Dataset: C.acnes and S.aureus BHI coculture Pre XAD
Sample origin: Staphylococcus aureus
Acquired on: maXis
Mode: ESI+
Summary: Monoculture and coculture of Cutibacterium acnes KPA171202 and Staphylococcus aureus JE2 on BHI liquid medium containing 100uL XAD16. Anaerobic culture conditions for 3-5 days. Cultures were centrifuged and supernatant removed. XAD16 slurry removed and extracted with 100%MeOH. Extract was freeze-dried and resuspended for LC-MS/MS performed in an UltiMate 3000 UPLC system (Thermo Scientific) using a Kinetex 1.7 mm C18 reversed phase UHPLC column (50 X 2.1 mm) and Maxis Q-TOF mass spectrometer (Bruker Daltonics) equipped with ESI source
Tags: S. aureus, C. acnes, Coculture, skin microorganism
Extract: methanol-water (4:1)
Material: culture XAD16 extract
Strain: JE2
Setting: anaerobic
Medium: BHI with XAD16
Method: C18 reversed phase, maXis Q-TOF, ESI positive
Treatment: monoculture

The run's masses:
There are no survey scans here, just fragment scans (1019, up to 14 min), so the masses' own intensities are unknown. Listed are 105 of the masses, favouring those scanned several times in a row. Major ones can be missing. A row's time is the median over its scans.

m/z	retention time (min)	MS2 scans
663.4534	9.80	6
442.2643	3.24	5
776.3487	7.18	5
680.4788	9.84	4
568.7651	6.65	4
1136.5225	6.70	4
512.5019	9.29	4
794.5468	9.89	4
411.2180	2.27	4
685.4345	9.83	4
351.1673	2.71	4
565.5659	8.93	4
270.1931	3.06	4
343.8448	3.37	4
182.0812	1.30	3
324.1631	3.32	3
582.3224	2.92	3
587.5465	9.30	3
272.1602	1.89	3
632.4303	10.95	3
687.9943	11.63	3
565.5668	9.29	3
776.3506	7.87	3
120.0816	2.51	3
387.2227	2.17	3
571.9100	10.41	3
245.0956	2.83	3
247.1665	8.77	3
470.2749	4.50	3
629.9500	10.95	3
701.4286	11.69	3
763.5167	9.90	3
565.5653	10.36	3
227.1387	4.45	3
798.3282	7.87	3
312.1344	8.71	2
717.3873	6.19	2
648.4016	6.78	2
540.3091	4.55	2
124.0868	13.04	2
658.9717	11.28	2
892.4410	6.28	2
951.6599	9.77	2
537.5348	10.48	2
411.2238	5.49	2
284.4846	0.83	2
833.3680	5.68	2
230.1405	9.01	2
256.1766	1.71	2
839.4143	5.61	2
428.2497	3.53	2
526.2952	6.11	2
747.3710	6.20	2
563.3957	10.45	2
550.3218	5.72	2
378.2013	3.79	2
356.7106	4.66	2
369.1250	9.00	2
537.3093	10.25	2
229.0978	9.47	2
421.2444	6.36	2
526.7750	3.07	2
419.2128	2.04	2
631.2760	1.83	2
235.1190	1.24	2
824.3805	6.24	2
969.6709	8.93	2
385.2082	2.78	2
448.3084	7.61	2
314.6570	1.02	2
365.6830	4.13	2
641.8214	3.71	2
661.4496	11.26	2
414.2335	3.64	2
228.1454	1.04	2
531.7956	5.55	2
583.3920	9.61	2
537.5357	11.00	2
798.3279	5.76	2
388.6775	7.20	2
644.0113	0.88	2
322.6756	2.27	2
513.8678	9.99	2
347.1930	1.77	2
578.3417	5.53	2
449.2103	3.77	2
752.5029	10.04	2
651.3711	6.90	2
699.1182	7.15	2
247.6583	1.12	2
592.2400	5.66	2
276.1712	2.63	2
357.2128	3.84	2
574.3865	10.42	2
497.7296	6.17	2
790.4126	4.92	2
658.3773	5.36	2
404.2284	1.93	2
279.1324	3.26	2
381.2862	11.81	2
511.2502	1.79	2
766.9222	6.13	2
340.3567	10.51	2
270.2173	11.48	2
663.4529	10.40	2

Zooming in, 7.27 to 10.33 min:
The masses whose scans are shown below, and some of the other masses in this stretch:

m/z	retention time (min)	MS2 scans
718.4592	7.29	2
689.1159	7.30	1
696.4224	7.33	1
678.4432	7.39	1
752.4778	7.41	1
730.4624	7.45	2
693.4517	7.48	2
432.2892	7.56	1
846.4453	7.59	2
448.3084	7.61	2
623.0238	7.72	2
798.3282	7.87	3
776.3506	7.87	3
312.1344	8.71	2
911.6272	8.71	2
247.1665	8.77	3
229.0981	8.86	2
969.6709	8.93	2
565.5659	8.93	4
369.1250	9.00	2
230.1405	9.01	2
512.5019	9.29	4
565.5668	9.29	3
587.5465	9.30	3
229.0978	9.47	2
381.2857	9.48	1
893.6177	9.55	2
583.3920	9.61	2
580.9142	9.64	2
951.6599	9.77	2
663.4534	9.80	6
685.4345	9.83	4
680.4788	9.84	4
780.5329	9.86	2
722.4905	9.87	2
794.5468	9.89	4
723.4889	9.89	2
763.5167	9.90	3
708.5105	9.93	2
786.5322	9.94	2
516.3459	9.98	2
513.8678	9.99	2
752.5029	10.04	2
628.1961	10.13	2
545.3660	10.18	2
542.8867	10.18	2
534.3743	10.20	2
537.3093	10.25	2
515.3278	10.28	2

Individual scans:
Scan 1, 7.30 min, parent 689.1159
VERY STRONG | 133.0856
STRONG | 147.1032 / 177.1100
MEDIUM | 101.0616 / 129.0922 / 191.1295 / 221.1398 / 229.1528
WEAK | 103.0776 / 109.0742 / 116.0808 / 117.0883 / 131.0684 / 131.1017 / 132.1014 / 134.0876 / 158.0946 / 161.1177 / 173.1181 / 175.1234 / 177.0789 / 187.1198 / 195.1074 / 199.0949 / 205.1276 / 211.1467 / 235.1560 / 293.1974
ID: By mass alone: 173.1181 C9H17O3+, 161.1177 C8H17O3+.

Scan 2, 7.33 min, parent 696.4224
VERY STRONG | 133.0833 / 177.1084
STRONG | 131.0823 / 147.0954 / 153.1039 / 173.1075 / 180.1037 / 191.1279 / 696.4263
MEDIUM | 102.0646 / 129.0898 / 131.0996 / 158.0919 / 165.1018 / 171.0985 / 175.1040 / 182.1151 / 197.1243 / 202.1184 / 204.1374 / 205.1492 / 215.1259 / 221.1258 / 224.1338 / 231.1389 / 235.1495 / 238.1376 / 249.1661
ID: By mass alone: 173.1075 C11H13N2+, 158.0919 C6H12N3O2+.

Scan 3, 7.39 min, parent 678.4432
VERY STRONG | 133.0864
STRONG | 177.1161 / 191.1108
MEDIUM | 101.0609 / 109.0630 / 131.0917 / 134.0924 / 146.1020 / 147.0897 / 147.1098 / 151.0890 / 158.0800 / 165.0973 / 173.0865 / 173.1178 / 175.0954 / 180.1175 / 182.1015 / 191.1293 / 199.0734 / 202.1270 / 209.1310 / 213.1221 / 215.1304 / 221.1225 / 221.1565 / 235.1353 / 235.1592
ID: By mass alone: 173.1178 C9H17O3+, 133.0864 C6H13O3+.

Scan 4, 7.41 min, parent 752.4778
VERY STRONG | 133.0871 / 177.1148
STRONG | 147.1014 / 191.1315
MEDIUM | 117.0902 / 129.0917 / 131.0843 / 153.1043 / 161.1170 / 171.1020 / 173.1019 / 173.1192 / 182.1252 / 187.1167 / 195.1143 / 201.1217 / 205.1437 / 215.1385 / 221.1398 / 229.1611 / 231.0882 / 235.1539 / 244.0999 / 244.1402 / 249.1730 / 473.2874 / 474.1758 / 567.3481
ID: By mass alone: 171.1020 C9H15O3+, 129.0917 C7H13O2+.

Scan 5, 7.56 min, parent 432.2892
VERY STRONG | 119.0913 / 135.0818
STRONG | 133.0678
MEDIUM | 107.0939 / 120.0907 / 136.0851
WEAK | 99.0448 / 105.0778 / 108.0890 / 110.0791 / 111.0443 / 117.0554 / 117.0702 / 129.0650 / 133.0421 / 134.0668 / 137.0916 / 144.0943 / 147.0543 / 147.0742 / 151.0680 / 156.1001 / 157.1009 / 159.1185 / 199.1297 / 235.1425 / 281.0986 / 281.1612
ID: By mass alone: 157.1009 C12H13+, 129.0650 C5H9N2O2+, 111.0443 C6H7O2+.

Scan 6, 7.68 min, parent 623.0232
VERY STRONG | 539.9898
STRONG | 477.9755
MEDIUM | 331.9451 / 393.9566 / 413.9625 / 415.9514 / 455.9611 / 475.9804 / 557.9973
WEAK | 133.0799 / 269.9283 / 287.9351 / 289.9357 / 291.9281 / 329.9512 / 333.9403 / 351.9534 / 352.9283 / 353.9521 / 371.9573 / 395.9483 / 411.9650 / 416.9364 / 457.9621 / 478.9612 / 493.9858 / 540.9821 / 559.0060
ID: Reads as inorganic or metal-containing ion. (p = 0.65)

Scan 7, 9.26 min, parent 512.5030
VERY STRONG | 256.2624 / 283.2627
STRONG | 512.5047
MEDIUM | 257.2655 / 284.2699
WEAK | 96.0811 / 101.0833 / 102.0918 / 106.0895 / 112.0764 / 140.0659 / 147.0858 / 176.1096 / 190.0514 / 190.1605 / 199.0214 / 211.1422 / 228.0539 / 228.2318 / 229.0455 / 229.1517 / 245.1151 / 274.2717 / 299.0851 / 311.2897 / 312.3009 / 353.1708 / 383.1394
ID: Ion formula C32H66NO3+; adduct and structure open. (p = 0.94).
Annotated peaks: 102.0918 C5H12NO+; 256.2624 C16H34NO+; 283.2627 C18H35O2+; 512.5047 C32H66NO3+ (precursor)

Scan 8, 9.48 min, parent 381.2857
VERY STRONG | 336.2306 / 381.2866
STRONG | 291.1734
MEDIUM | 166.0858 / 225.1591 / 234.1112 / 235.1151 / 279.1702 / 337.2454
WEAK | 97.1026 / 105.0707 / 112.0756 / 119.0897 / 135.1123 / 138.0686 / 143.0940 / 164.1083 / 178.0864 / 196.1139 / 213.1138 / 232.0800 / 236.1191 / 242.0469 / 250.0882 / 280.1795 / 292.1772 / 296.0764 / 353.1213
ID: By mass alone: 135.1123 C5H15N2O2+, 105.0707 C8H9+.

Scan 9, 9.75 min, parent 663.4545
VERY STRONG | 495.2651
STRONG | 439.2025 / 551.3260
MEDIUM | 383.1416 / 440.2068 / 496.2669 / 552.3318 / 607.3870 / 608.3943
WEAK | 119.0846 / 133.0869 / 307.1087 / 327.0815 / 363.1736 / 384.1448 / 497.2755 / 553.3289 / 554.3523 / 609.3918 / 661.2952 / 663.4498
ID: Neutral formula C42H63O4P ([M+H]+); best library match Tris(2,4-di-tert-butylphenyl)phosphate, SMILES CC(C)(C)c1ccc(OP(=O)(Oc2ccc(C(C)(C)C)cc2C(C)(C)C)Oc2ccc(C(C)(C)C)cc2C(C)(C)C)c(C(C)(C)C)c1.
Annotated peaks: 383.1416 C22H24O4P+; 439.2025 C26H32O4P+; 495.2651 C30H40O4P+ loss of C12H24; 551.3260 C34H48O4P+ loss of C8H16; 663.4498 C42H64O4P+ (precursor)

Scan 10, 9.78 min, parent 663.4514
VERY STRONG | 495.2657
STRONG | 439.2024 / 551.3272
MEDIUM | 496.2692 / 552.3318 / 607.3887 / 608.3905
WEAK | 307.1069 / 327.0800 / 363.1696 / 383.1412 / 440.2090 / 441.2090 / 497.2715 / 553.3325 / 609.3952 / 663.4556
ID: Level 2: Tris(2,4-di-tert-butylphenyl)phosphate | C42H63O4P | [M+H]+ | CC(C)(C)c1ccc(OP(=O)(Oc2ccc(C(C)(C)C)cc2C(C)(C)C)Oc2ccc(C(C)(C)C)cc2C(C)(C)C)c(C(C)(C)C)c1 Isomers are not excluded. (Organic phosphoric acids and derivatives).
Annotated peaks: 383.1412 C22H24O4P+; 439.2024 C26H32O4P+; 495.2657 C30H40O4P+ loss of C12H24; 551.3272 C34H48O4P+ loss of C8H16; 607.3887 C38H56O4P+ loss of C4H8; 663.4556 C42H64O4P+ (precursor)

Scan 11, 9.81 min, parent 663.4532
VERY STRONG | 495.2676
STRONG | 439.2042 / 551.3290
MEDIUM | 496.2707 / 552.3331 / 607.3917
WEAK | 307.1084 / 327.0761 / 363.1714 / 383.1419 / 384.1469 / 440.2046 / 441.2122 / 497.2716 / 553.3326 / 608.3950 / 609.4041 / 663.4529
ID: Neutral formula C42H63O4P ([M+H]+); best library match Tris(2,4-di-tert-butylphenyl)phosphate, SMILES CC(C)(C)c1ccc(OP(=O)(Oc2ccc(C(C)(C)C)cc2C(C)(C)C)Oc2ccc(C(C)(C)C)cc2C(C)(C)C)c(C(C)(C)C)c1. Class: Organic phosphoric acids and derivatives.
Annotated peaks: 383.1419 C22H24O4P+; 439.2042 C26H32O4P+; 495.2676 C30H40O4P+ loss of C12H24; 551.3290 C34H48O4P+ loss of C8H16; 607.3917 C38H56O4P+ loss of C4H8; 609.4041 C38H58O4P+ loss of C4H6; 663.4529 C42H64O4P+ (precursor)

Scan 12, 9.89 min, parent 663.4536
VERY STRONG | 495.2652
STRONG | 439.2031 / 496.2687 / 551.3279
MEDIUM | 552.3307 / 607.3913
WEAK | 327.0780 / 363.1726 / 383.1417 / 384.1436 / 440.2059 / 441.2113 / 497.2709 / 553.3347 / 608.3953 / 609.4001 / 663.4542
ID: C42H63O4P, seen as [M+H]+. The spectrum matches Tris(2,4-di-tert-butylphenyl)phosphate, c1(OP(=O)(Oc2ccc(C(C)(C)C)cc2C(C)(C)C)Oc2ccc(C(C)(C)C)cc2C(C)(C)C)ccc(C(C)(C)C)cc1C(C)(C)C (MSI level 2). Compound class: Organic acids and derivatives / Organic phosphoric acids and derivatives.
Annotated peaks: 327.0780 C18H16O4P+; 383.1417 C22H24O4P+; 439.2031 C26H32O4P+; 495.2652 C30H40O4P+ loss of C12H24; 551.3279 C34H48O4P+ loss of C8H16; 607.3913 C38H56O4P+ loss of C4H8; 663.4542 C42H64O4P+ (precursor)

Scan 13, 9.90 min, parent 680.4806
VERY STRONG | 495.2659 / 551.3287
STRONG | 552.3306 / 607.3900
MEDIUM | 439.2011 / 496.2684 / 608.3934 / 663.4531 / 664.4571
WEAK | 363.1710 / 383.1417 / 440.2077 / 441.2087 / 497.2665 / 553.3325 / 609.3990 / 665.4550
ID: Elutes with scan 9, and the two masses fit one molecule, C42H63O4P, as [M+H]+ there and [M+NH4]+ here. [M+NH4]+ of C42H63O4P, probably Tris(2,4-di-tert-butylphenyl)phosphate, CC(C)(C)c1ccc(OP(=O)(Oc2ccc(C(C)(C)C)cc2C(C)(C)C)Oc2ccc(C(C)(C)C)cc2C(C)(C)C)c(C(C)(C)C)c1. (p = 0.80). Class: Organic phosphoric acids and derivatives.
Annotated peaks: 439.2011 C26H32O4P+; 495.2659 C30H40O4P+ loss of C12H27N; 551.3287 C34H48O4P+ loss of C8H19N; 607.3900 C38H56O4P+ loss of C4H11N; 663.4531 C42H64O4P+ loss of NH3
Structure candidates for C42H63O4P [M+NH4]+, most likely first: Tris(2,4-di-tert-butylphenyl)phosphate, CC(C)(C)c1ccc(OP(=O)(Oc2ccc(C(C)(C)C)cc2C(C)(C)C)Oc2ccc(C(C)(C)C)cc2C(C)(C)C)c(C(C)(C)C)c1 (0.80); none of these (0.20)

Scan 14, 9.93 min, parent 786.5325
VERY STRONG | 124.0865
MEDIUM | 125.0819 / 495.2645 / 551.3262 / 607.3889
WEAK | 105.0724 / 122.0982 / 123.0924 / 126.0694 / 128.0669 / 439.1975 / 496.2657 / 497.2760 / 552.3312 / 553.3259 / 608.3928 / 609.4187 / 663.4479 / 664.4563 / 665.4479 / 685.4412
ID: By mass alone: 125.0819 C5H9N4+, 124.0865 C6H10N3+.

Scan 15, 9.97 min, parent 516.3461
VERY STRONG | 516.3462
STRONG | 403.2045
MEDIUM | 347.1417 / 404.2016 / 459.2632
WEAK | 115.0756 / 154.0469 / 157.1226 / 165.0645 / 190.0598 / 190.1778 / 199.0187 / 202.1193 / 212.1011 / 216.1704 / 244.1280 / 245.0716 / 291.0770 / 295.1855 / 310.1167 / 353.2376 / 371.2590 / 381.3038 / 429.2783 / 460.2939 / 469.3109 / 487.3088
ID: By mass alone: 157.1226 C9H17O2+, 115.0756 C6H11O2+.

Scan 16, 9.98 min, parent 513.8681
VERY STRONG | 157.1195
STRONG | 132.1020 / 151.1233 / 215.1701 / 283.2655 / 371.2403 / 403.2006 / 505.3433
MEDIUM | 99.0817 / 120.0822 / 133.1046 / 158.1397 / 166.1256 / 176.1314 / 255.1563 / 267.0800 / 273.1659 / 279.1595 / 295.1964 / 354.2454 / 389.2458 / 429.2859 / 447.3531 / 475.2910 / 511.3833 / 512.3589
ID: By mass alone: 158.1397 C6H16N5+, 151.1233 C9H15N2+, 132.1020 C6H14NO2+.

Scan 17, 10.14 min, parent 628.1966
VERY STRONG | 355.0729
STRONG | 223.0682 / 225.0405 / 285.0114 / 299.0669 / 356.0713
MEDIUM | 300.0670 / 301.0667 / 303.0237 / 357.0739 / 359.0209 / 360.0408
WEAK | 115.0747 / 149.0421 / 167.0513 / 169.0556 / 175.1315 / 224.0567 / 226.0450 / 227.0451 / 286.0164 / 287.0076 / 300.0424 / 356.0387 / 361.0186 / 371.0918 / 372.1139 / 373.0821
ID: Reads as siloxane background ion. A better scan would help confirm this. (p = 0.93)

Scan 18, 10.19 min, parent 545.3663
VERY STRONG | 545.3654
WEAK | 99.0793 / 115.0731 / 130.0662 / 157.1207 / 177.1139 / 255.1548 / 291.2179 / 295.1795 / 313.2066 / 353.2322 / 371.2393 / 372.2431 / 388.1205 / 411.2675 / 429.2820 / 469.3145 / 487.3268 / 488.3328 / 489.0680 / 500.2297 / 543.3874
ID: Ion formula probably C27H54NaO9+. Another ion of the same compound would help confirm this.

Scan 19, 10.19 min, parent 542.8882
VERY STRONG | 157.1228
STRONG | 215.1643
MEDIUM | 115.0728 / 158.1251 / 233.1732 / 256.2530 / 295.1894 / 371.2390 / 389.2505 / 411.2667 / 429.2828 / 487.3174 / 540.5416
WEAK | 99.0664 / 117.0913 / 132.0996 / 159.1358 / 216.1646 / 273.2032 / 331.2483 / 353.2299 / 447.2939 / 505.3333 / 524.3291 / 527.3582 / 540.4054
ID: By mass alone: 157.1228 C9H17O2+, 117.0913 C6H13O2+, 99.0664 C3H7N4+.

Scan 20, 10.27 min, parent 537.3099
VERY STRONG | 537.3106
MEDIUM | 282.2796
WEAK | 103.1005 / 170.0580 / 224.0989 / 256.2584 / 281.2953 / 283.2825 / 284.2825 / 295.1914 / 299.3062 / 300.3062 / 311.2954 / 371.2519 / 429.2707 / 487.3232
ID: Ion formula probably C31H47NaO4P+. Another ion of the same compound would help confirm this.

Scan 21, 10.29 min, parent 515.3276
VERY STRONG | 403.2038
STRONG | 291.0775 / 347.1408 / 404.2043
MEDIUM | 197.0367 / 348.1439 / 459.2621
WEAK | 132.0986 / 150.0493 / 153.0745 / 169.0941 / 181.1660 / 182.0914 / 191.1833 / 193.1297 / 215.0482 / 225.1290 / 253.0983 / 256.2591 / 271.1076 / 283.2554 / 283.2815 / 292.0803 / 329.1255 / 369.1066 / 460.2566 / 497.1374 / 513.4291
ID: Ion C31H48O4P+, likely [M+H]+ of C31H47O4P; structure open. (p = 0.87).
Annotated peaks: 197.0367 C9H10O3P+; 291.0775 C15H16O4P+; 347.1408 C19H24O4P+ loss of C12H24; 403.2038 C23H32O4P+ loss of C8H16
Structure candidates for C31H47O4P [M+H]+, most likely first: CC(=O)CP(=O)(Oc1ccc(C(C)(C)C)cc1C(C)(C)C)Oc1ccc(C(C)(C)C)cc1C(C)(C)C (in silico) (0.06); CC(C)(C)c1cc2c(c(C(C)(C)C)c1)OP(=O)(O)Oc1c(cc(C(C)(C)C)cc1C(C)(C)C)CCC2 (0.06); none of these (0.88)

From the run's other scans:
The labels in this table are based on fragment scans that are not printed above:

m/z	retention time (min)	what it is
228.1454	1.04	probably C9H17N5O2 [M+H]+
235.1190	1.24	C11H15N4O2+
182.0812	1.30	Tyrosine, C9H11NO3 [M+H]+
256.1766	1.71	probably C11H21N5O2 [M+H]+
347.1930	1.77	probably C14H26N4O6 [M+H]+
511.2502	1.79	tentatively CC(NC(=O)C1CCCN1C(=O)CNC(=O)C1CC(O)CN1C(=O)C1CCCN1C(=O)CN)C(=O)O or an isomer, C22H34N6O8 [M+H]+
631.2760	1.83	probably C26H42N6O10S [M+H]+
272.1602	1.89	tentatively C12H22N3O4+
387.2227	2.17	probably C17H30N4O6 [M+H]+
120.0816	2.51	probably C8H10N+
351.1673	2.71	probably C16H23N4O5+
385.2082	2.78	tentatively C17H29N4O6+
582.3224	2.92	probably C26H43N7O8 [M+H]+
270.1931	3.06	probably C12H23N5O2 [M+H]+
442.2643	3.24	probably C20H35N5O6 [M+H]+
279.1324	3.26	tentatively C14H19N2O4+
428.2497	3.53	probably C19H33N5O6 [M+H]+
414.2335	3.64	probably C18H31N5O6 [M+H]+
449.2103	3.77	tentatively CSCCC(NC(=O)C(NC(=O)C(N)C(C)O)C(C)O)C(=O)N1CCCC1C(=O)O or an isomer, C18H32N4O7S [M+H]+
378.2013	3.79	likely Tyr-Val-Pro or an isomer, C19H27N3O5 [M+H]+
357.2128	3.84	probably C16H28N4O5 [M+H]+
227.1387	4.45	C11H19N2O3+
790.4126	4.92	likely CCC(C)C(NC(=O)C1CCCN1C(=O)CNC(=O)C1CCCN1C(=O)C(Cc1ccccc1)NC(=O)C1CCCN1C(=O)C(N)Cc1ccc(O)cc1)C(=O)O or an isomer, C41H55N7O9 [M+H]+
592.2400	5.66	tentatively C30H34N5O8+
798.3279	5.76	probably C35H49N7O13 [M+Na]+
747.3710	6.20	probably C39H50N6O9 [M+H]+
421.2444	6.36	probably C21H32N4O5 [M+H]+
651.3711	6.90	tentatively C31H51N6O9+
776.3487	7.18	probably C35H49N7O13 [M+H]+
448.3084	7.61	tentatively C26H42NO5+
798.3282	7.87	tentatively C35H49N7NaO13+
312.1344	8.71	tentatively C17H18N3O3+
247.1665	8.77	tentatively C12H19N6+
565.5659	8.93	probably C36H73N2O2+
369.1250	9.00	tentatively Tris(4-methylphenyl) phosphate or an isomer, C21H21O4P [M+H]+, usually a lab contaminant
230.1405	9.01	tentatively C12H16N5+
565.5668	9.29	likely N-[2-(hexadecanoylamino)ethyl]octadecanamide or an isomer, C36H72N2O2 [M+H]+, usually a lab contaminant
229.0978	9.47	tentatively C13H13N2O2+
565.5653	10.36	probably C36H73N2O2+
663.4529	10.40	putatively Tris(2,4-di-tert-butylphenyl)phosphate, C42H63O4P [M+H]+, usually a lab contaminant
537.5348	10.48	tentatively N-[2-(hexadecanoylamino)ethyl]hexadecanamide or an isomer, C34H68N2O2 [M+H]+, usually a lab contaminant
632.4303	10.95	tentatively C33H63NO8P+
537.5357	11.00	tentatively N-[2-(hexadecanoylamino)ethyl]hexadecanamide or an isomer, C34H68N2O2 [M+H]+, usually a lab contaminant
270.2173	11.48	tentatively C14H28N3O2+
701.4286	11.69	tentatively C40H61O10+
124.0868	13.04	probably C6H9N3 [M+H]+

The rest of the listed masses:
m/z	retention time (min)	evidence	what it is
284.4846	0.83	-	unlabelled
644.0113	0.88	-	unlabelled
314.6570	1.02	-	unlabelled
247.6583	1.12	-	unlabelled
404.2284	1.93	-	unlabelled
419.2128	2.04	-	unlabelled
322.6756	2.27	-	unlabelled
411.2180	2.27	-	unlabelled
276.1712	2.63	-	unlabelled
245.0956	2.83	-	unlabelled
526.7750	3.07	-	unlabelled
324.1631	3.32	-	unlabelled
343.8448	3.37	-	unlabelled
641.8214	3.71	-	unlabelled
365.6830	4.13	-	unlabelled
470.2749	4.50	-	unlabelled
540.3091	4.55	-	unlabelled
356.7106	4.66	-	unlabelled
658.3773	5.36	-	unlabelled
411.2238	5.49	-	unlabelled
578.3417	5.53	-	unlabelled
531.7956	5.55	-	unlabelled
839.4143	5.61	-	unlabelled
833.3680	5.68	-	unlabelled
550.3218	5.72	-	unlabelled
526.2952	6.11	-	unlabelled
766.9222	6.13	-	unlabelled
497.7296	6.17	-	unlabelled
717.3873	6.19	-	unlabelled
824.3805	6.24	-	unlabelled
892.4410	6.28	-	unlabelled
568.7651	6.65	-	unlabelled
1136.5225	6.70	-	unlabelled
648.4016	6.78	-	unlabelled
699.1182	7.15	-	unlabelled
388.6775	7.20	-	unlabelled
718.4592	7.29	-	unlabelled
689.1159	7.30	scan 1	unlabelled
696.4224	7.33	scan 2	unlabelled
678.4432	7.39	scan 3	unlabelled
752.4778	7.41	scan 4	unlabelled
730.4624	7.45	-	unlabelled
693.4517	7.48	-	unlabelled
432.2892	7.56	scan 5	unlabelled
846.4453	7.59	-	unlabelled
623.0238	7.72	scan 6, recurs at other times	probably an inorganic or metal-containing ion (perhaps background, or a peak's tail)
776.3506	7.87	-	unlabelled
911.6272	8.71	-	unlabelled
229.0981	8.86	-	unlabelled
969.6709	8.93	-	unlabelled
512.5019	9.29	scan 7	C32H66NO3+
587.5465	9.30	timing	probably [M+Na]+ of the molecule that gives 565.5668 (likely N-[2-(hexadecanoylamino)ethyl]octadecanamide or an isomer), usually a lab contaminant
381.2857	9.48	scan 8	unlabelled
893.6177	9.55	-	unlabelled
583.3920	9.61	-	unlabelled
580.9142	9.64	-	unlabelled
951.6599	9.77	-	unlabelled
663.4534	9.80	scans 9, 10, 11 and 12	putatively Tris(2,4-di-tert-butylphenyl)phosphate, C42H63O4P [M+H]+, usually a lab contaminant
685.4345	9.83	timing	probably [M+Na]+ of the molecule that gives 663.4534 (putatively Tris(2,4-di-tert-butylphenyl)phosphate), usually a lab contaminant
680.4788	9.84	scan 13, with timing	probably [M+NH4]+ of the molecule that gives 663.4534 (putatively Tris(2,4-di-tert-butylphenyl)phosphate), usually a lab contaminant
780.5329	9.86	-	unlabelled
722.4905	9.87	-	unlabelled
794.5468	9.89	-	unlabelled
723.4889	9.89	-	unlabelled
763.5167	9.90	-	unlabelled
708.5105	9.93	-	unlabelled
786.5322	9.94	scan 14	unlabelled
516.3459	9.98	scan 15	unlabelled
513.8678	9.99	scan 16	unlabelled
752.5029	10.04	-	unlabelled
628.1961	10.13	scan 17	probably a siloxane background ion
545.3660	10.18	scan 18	tentatively C27H54NaO9+
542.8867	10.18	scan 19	unlabelled
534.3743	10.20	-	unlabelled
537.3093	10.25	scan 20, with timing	probably [M+Na]+ of the molecule that gives 515.3278 (C31H47O4P)
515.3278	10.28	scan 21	probably C31H47O4P [M+H]+
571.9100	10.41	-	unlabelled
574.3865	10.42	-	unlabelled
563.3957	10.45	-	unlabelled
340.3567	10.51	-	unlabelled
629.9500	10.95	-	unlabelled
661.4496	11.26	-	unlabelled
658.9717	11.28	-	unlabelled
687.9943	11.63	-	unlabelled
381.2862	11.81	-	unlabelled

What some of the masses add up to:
- At 9.29 min, 2 masses probably come from one molecule, likely N-[2-(hexadecanoylamino)ethyl]octadecanamide or an isomer (C36H72N2O2), usually a lab contaminant: 565.5668 [M+H]+ and 587.5465 [M+Na]+.
- At 9.80 min, 3 masses probably come from one molecule, putatively Tris(2,4-di-tert-butylphenyl)phosphate (C42H63O4P), usually a lab contaminant: 663.4534 [M+H]+, 685.4345 [M+Na]+ and 680.4788 [M+NH4]+.
- At 10.28 min, 2 masses probably come from one molecule, C31H47O4P: 515.3278 [M+H]+ and 537.3093 [M+Na]+.